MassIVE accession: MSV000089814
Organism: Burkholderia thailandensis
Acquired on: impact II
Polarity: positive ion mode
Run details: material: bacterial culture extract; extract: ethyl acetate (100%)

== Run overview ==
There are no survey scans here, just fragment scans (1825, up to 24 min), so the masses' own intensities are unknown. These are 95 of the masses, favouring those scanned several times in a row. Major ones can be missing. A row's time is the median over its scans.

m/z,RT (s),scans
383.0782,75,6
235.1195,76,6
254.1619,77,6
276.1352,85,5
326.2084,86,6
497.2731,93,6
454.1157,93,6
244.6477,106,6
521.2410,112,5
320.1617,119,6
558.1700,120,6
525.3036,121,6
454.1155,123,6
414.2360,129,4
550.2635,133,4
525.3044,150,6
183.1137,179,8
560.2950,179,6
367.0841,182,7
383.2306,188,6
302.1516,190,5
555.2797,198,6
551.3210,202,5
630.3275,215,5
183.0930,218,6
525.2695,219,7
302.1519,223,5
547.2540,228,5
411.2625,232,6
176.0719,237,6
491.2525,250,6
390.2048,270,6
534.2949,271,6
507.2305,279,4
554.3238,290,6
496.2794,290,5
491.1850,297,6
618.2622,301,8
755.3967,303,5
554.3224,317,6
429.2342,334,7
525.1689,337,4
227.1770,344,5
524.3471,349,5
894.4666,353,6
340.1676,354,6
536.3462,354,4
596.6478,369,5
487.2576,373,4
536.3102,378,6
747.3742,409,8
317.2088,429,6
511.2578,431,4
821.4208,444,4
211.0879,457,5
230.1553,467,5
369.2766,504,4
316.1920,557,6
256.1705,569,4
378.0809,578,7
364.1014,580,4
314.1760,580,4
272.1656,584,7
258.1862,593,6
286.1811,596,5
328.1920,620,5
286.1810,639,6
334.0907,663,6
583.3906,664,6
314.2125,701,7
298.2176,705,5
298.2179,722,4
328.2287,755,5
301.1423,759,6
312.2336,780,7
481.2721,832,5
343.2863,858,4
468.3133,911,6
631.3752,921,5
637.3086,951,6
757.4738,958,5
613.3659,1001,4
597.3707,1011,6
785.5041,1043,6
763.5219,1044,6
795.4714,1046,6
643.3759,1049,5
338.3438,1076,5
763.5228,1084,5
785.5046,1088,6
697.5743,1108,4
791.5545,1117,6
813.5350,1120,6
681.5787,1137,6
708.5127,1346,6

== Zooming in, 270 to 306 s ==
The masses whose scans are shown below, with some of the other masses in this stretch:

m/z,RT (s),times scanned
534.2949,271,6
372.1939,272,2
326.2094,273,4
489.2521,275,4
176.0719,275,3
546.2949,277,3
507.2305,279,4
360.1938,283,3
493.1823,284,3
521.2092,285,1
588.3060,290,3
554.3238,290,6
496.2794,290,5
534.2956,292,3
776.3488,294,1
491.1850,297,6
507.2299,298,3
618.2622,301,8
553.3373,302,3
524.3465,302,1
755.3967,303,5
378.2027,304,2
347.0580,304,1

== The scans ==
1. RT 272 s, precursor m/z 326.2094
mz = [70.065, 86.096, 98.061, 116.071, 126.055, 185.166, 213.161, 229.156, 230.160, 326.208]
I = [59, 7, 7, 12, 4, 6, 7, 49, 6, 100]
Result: [M+H]+ of C16H27N3O4; a weak lead is Pro-Pro-Ile, CCC(C)C(NC(=O)C1CCCN1C(=O)C1CCCN1)C(=O)O or something close to it. Class: Polypeptides.
Ranked candidates for C16H27N3O4 [M+H]+:
- Pro-Pro-Ile, CCC(C)C(NC(=O)C1CCCN1C(=O)C1CCCN1)C(=O)O, p=10%
- Pro-Pro-Leu, CC(C)CC(NC(=O)C1CCCN1C(=O)C1CCCN1)C(=O)O, p=8%
- not listed, p=82%
Peak assignments:
- 326.208 C16H28N3O4+ precursor
- 229.156 C11H21N2O3+ (C5H7NO lost)
- 213.161 C11H21N2O2+
- 185.166 C10H21N2O+
- 126.055 C6H8NO2+
- 116.071 C5H10NO2+
- 98.061 C5H8NO+
- 86.096 C5H12N+
- 70.065 C4H8N+

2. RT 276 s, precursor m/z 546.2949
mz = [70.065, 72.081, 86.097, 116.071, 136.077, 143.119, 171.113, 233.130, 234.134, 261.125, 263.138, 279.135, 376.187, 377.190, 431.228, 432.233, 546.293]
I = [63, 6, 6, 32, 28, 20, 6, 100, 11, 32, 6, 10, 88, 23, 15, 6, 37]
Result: [M+H]+ of C27H39N5O7; a weak lead is CC(N)C(=O)NC(C(=O)N1CCCC1C(=O)NC(Cc1ccc(O)cc1)C(=O)N1CCCC1C(=O)O)C(C)C or something close to it.
Peak assignments:
- 546.293 C27H40N5O7+ precursor
- 431.228 C22H31N4O5+
- 376.187 C19H26N3O5+
- 279.135 C14H19N2O4+
- 263.138 C14H19N2O3+
- 261.125 C14H17N2O3+
- 233.130 C13H17N2O2+
- 171.113 C8H15N2O2+
- 143.119 C7H15N2O+
- 136.077 C8H10NO+
- 116.071 C5H10NO2+
- 86.097 C5H12N+
- 72.081 C4H10N+
- 70.065 C4H8N+

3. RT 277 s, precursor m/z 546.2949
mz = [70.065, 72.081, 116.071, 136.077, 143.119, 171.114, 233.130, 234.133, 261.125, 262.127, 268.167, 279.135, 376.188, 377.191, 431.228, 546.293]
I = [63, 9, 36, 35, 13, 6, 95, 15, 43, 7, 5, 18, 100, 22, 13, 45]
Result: [M+H]+ of C27H39N5O7; a weak lead is CC(N)C(=O)NC(C(=O)N1CCCC1C(=O)NC(Cc1ccc(O)cc1)C(=O)N1CCCC1C(=O)O)C(C)C or something close to it. Class: Polypeptides.
Peak assignments:
- 546.293 C27H40N5O7+ precursor
- 431.228 C22H31N4O5+
- 279.135 C14H19N2O4+
- 268.167 C13H22N3O3+
- 261.125 C14H17N2O3+
- 233.130 C13H17N2O2+
- 171.114 C8H15N2O2+
- 143.119 C7H15N2O+
- 136.077 C8H10NO+
- 116.071 C5H10NO2+
- 72.081 C4H10N+
- 70.065 C4H8N+

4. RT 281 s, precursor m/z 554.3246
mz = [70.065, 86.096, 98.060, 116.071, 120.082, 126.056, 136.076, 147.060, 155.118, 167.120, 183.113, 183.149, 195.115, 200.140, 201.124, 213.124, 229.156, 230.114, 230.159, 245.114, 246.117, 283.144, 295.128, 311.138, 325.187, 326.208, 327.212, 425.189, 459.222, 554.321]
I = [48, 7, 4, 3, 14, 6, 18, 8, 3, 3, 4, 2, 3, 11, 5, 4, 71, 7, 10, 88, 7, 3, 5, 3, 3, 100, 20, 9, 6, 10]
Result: Likely formula C26H43N5O8 ([M+H]+, ion C26H44N5O8+). This scan alone may not settle the call.
Peak assignments:
- 554.321 C26H44N5O8+ precursor
- 459.222 C23H31N4O6+
- 425.189 C20H29N2O8+
- 326.208 C16H28N3O4+
- 295.128 C14H19N2O5+
- 245.114 C10H17N2O5+
- 230.114 C9H16N3O4+
- 229.156 C11H21N2O3+
- 213.124 C10H17N2O3+
- 201.124 C9H17N2O3+
- 200.140 C9H18N3O2+
- 136.076 C8H10NO+
- 126.056 C6H8NO2+
- 120.082 C8H10N+
- 98.060 C5H8NO+
- 86.096 C5H12N+
- 70.065 C4H8N+

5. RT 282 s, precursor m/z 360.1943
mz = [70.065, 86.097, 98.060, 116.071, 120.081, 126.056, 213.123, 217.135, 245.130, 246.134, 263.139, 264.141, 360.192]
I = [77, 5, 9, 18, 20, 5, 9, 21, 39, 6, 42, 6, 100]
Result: [M+H]+ of C19H25N3O4; probably Phe-Pro-Pro, NC(Cc1ccccc1)C(=O)N1CCCC1C(=O)N1CCCC1C(=O)O or a near isomer. Class: Polypeptides.
Peak assignments:
- 360.192 C19H26N3O4+ precursor
- 263.139 C14H19N2O3+ (C5H7NO lost)
- 245.130 C14H17N2O2+
- 217.135 C13H17N2O+
- 213.123 C10H17N2O3+
- 126.056 C6H8NO2+
- 120.081 C8H10N+
- 116.071 C5H10NO2+
- 98.060 C5H8NO+
- 86.097 C5H12N+
- 70.065 C4H8N+

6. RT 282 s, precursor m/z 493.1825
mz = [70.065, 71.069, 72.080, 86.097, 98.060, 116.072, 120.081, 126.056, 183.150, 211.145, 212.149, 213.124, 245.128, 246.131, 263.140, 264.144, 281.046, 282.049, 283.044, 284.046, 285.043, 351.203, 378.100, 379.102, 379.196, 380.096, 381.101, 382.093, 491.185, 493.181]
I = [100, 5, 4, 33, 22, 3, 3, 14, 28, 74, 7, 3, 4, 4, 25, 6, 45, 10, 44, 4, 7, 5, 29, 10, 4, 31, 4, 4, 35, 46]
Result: Small ions: 126.056 C6H8NO2+, 86.097 C5H12N+, 70.065 C4H8N+.

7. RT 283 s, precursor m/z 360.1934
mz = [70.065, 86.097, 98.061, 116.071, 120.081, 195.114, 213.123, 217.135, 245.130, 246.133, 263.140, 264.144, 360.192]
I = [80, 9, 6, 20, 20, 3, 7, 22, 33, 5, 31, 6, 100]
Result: [M+H]+ of C19H25N3O4; probably Phe-Pro-Pro, NC(Cc1ccccc1)C(=O)N1CCCC1C(=O)N1CCCC1C(=O)O or a near isomer. Class: Polypeptides.
Peak assignments:
- 360.192 C19H26N3O4+ precursor
- 263.140 C14H19N2O3+ (C5H7NO lost)
- 245.130 C14H17N2O2+
- 217.135 C13H17N2O+
- 213.123 C10H17N2O3+
- 195.114 C10H15N2O2+
- 120.081 C8H10N+
- 116.071 C5H10NO2+
- 98.061 C5H8NO+
- 86.097 C5H12N+
- 70.065 C4H8N+

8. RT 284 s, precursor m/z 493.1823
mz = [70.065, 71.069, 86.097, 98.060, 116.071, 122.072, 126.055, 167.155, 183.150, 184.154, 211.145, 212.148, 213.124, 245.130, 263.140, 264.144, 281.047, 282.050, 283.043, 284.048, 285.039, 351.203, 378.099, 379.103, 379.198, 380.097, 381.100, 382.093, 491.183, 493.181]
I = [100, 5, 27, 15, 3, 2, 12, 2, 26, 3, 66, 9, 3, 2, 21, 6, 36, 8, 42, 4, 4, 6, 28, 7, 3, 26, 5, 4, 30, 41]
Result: Small ions: 86.097 C5H12N+, 70.065 C4H8N+.

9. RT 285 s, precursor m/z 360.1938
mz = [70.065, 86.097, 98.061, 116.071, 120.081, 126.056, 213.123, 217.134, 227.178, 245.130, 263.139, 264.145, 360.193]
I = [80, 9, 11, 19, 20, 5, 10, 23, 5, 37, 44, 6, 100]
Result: [M+H]+ of C19H25N3O4; probably Phe-Pro-Pro, NC(Cc1ccccc1)C(=O)N1CCCC1C(=O)N1CCCC1C(=O)O or a near isomer.
Peak assignments:
- 360.193 C19H26N3O4+ precursor
- 263.139 C14H19N2O3+ (C5H7NO lost)
- 245.130 C14H17N2O2+
- 227.178 C17H23+
- 217.134 C13H17N2O+
- 213.123 C10H17N2O3+
- 126.056 C6H8NO2+
- 120.081 C8H10N+
- 116.071 C5H10NO2+
- 98.061 C5H8NO+
- 86.097 C5H12N+
- 70.065 C4H8N+

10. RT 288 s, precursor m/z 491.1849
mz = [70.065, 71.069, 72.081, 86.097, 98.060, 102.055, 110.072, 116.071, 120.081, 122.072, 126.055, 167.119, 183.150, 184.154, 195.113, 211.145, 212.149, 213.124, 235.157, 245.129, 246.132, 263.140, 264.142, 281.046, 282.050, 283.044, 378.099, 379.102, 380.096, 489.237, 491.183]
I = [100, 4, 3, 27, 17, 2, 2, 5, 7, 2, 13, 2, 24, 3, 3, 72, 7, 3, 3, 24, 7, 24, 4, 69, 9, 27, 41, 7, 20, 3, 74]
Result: Small ions: 120.081 C8H10N+, 86.097 C5H12N+, 70.065 C4H8N+.

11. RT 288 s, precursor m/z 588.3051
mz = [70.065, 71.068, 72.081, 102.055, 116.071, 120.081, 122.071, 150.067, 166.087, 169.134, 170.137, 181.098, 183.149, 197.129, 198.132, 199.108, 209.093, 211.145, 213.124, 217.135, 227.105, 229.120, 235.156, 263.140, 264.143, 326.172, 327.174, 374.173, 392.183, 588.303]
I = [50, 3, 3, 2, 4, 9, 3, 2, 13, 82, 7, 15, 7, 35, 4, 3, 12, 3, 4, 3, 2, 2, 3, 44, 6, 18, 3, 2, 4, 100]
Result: [M+H]+ of C29H41N5O8; a weak lead is CC(C)C(NC(=O)C1CCCN1)C(=O)NC(CCC(=O)O)C(=O)N1CCCC1C(=O)NC(Cc1ccccc1)C(=O)O or something close to it.
Peak assignments:
- 588.303 C29H42N5O8+ precursor
- 326.172 C15H24N3O5+
- 263.140 C14H19N2O3+
- 213.124 C10H17N2O3+
- 209.093 C10H13N2O3+
- 199.108 C9H15N2O3+
- 197.129 C10H17N2O2+
- 183.149 C10H19N2O+
- 181.098 C9H13N2O2+
- 169.134 C9H17N2O+
- 166.087 C9H12NO2+
- 120.081 C8H10N+
- 116.071 C5H10NO2+
- 70.065 C4H8N+

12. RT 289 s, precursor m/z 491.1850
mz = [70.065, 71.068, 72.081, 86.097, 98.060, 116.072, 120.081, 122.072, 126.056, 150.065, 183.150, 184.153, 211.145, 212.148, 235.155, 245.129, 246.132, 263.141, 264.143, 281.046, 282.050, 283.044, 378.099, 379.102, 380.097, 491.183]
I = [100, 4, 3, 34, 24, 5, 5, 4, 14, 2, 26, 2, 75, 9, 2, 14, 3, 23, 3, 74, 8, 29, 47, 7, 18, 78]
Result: Candidate ion formulas, none certain: C18H32N2NaO12+ 0.08. Small ions: 120.081 C8H10N+, 86.097 C5H12N+, 70.065 C4H8N+.

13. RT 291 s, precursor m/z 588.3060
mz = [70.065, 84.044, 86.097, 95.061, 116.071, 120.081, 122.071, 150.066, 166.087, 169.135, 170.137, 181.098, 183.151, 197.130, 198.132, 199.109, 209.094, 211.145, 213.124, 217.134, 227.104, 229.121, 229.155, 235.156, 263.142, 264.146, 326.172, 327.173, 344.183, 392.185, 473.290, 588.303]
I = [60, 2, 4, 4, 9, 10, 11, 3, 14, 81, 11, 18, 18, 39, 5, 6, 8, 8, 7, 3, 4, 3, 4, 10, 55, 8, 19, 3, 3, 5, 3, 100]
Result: [M+H]+ of C29H41N5O8; a weak lead is CC(C)C(NC(=O)C1CCCN1)C(=O)NC(CCC(=O)O)C(=O)N1CCCC1C(=O)NC(Cc1ccccc1)C(=O)O or something close to it.
Peak assignments:
- 588.303 C29H42N5O8+ precursor
- 326.172 C15H24N3O5+
- 235.156 C12H19N4O+
- 229.155 C11H21N2O3+
- 227.104 C10H15N2O4+
- 213.124 C10H17N2O3+
- 211.145 C11H19N2O2+
- 209.094 C10H13N2O3+
- 199.109 C9H15N2O3+
- 197.130 C10H17N2O2+
- 183.151 C10H19N2O+
- 181.098 C9H13N2O2+
- 169.135 C9H17N2O+
- 166.087 C9H12NO2+
- 150.066 C7H8N3O+
- 122.071 C6H8N3+
- 120.081 C8H10N+
- 116.071 C5H10NO2+
- 95.061 C5H7N2+
- 86.097 C5H12N+
- 70.065 C4H8N+

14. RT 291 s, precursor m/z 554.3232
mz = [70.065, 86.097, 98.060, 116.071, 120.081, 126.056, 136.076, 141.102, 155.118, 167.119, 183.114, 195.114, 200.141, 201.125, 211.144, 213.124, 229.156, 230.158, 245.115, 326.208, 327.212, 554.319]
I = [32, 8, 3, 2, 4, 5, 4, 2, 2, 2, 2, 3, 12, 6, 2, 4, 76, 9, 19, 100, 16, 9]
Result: Likely formula C26H43N5O8 ([M+H]+, ion C26H44N5O8+). Class: Polypeptides.
Ranked candidates for C26H43N5O8 [M+H]+:
- CCC(C)C(NC(=O)C1CCCN1C(=O)C1CCCN1C(=O)C(NC(=O)C(N)CC(=O)O)C(C)CC)C(=O)O (in silico), p=8%
- CCC(C)C(NC(=O)C(N)CC(=O)O)C(=O)N1CCCC1C(=O)N1CCCC1C(=O)NC(CC(C)C)C(=O)O (in silico), p=3%
- not listed, p=89%
Peak assignments:
- 554.319 C26H44N5O8+ precursor
- 326.208 C16H28N3O4+
- 245.115 C10H17N2O5+
- 229.156 C11H21N2O3+
- 201.125 C9H17N2O3+
- 200.141 C9H18N3O2+
- 126.056 C6H8NO2+
- 86.097 C5H12N+
- 70.065 C4H8N+

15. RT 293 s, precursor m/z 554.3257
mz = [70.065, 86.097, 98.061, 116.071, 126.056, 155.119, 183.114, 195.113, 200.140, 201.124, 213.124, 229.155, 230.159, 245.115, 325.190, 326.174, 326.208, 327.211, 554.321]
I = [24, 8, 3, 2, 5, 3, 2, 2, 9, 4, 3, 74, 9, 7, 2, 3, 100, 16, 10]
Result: Likely formula C26H43N5O8 ([M+H]+, ion C26H44N5O8+). This scan alone may not settle the call.
Ranked candidates for C26H43N5O8 [M+H]+:
- CCC(C)C(NC(=O)C1CCCN1C(=O)C1CCCN1C(=O)C(NC(=O)C(N)CC(=O)O)C(C)CC)C(=O)O (in silico), p=7%
- CCC(C)C(NC(=O)C(N)CC(=O)O)C(=O)N1CCCC1C(=O)N1CCCC1C(=O)NC(CC(C)C)C(=O)O (in silico), p=3%
- not listed, p=90%
Peak assignments:
- 554.321 C26H44N5O8+ precursor
- 326.208 C16H28N3O4+
- 245.115 C10H17N2O5+
- 229.155 C11H21N2O3+
- 200.140 C9H18N3O2+
- 126.056 C6H8NO2+
- 86.097 C5H12N+
- 70.065 C4H8N+

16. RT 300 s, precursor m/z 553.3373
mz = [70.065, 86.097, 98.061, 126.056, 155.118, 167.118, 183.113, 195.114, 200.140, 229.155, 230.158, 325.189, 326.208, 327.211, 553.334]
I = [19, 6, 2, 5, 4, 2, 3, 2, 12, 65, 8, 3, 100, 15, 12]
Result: [M+H]+ of C26H44N6O7; a weak lead is CCC(C)C(NC(=O)C(N)CC(N)=O)C(=O)N1CCCC1C(=O)N1CCCC1C(=O)NC(CC(C)C)C(=O)O or something close to it. Class: Polypeptides.
Peak assignments:
- 553.334 C26H45N6O7+ precursor
- 326.208 C16H28N3O4+
- 229.155 C11H21N2O3+
- 200.140 C9H18N3O2+
- 126.056 C6H8NO2+
- 86.097 C5H12N+
- 70.065 C4H8N+

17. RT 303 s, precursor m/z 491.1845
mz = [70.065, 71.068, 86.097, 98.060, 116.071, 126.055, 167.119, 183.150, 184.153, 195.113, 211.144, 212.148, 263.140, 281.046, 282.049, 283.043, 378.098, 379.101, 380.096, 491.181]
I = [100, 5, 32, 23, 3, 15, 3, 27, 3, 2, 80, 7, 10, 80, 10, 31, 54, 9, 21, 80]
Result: Small ions: 86.097 C5H12N+, 70.065 C4H8N+.

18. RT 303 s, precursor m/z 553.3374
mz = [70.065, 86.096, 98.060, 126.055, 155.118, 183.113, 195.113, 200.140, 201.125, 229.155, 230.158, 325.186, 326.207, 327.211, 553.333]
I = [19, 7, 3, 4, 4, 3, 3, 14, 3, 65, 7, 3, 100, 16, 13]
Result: [M+H]+ of C26H44N6O7; a weak lead is CCC(C)C(NC(=O)C(N)CC(N)=O)C(=O)N1CCCC1C(=O)N1CCCC1C(=O)NC(CC(C)C)C(=O)O or something close to it. Class: Polypeptides.
Peak assignments:
- 553.333 C26H45N6O7+ precursor
- 326.207 C16H28N3O4+
- 229.155 C11H21N2O3+
- 200.140 C9H18N3O2+
- 155.118 C8H15N2O+
- 126.055 C6H8NO2+
- 86.096 C5H12N+
- 70.065 C4H8N+

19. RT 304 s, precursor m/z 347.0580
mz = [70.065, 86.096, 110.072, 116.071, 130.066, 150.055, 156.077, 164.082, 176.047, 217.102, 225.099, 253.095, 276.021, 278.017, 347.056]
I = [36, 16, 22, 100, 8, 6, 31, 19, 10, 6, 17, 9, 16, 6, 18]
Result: Small ions: 130.066 C9H8N+, 116.071 C5H10NO2+, 86.096 C5H12N+, 70.065 C4H8N+.

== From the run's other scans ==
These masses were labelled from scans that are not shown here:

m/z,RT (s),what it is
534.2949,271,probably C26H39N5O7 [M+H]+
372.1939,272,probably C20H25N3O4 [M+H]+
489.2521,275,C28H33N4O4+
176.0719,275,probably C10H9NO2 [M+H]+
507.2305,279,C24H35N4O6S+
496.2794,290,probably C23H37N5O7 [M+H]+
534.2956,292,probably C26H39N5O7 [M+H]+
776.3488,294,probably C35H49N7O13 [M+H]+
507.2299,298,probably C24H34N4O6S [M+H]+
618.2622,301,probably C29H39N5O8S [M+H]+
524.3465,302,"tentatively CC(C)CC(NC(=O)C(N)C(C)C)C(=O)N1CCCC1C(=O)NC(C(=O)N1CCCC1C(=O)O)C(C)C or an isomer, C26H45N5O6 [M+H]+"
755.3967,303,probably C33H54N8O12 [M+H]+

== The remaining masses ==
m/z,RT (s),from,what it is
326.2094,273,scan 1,"tentatively Pro-Pro-Ile or an isomer, C16H27N3O4 [M+H]+"
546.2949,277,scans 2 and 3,"tentatively CC(N)C(=O)NC(C(=O)N1CCCC1C(=O)NC(Cc1ccc(O)cc1)C(=O)N1CCCC1C(=O)O)C(C)C or an isomer, C27H39N5O7 [M+H]+"
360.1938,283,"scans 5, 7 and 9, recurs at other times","likely Phe-Pro-Pro or an isomer, C19H25N3O4 [M+H]+ (perhaps background, or a peak's tail)"
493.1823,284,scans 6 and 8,not assigned
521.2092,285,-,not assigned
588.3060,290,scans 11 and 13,"tentatively CC(C)C(NC(=O)C1CCCN1)C(=O)NC(CCC(=O)O)C(=O)N1CCCC1C(=O)NC(Cc1ccccc1)C(=O)O or an isomer, C29H41N5O8 [M+H]+"
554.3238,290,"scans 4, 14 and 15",probably C26H43N5O8 [M+H]+
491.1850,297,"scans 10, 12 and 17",not assigned
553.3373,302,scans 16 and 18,"tentatively CCC(C)C(NC(=O)C(N)CC(N)=O)C(=O)N1CCCC1C(=O)N1CCCC1C(=O)NC(CC(C)C)C(=O)O or an isomer, C26H44N6O7 [M+H]+"
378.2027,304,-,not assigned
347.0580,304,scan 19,not assigned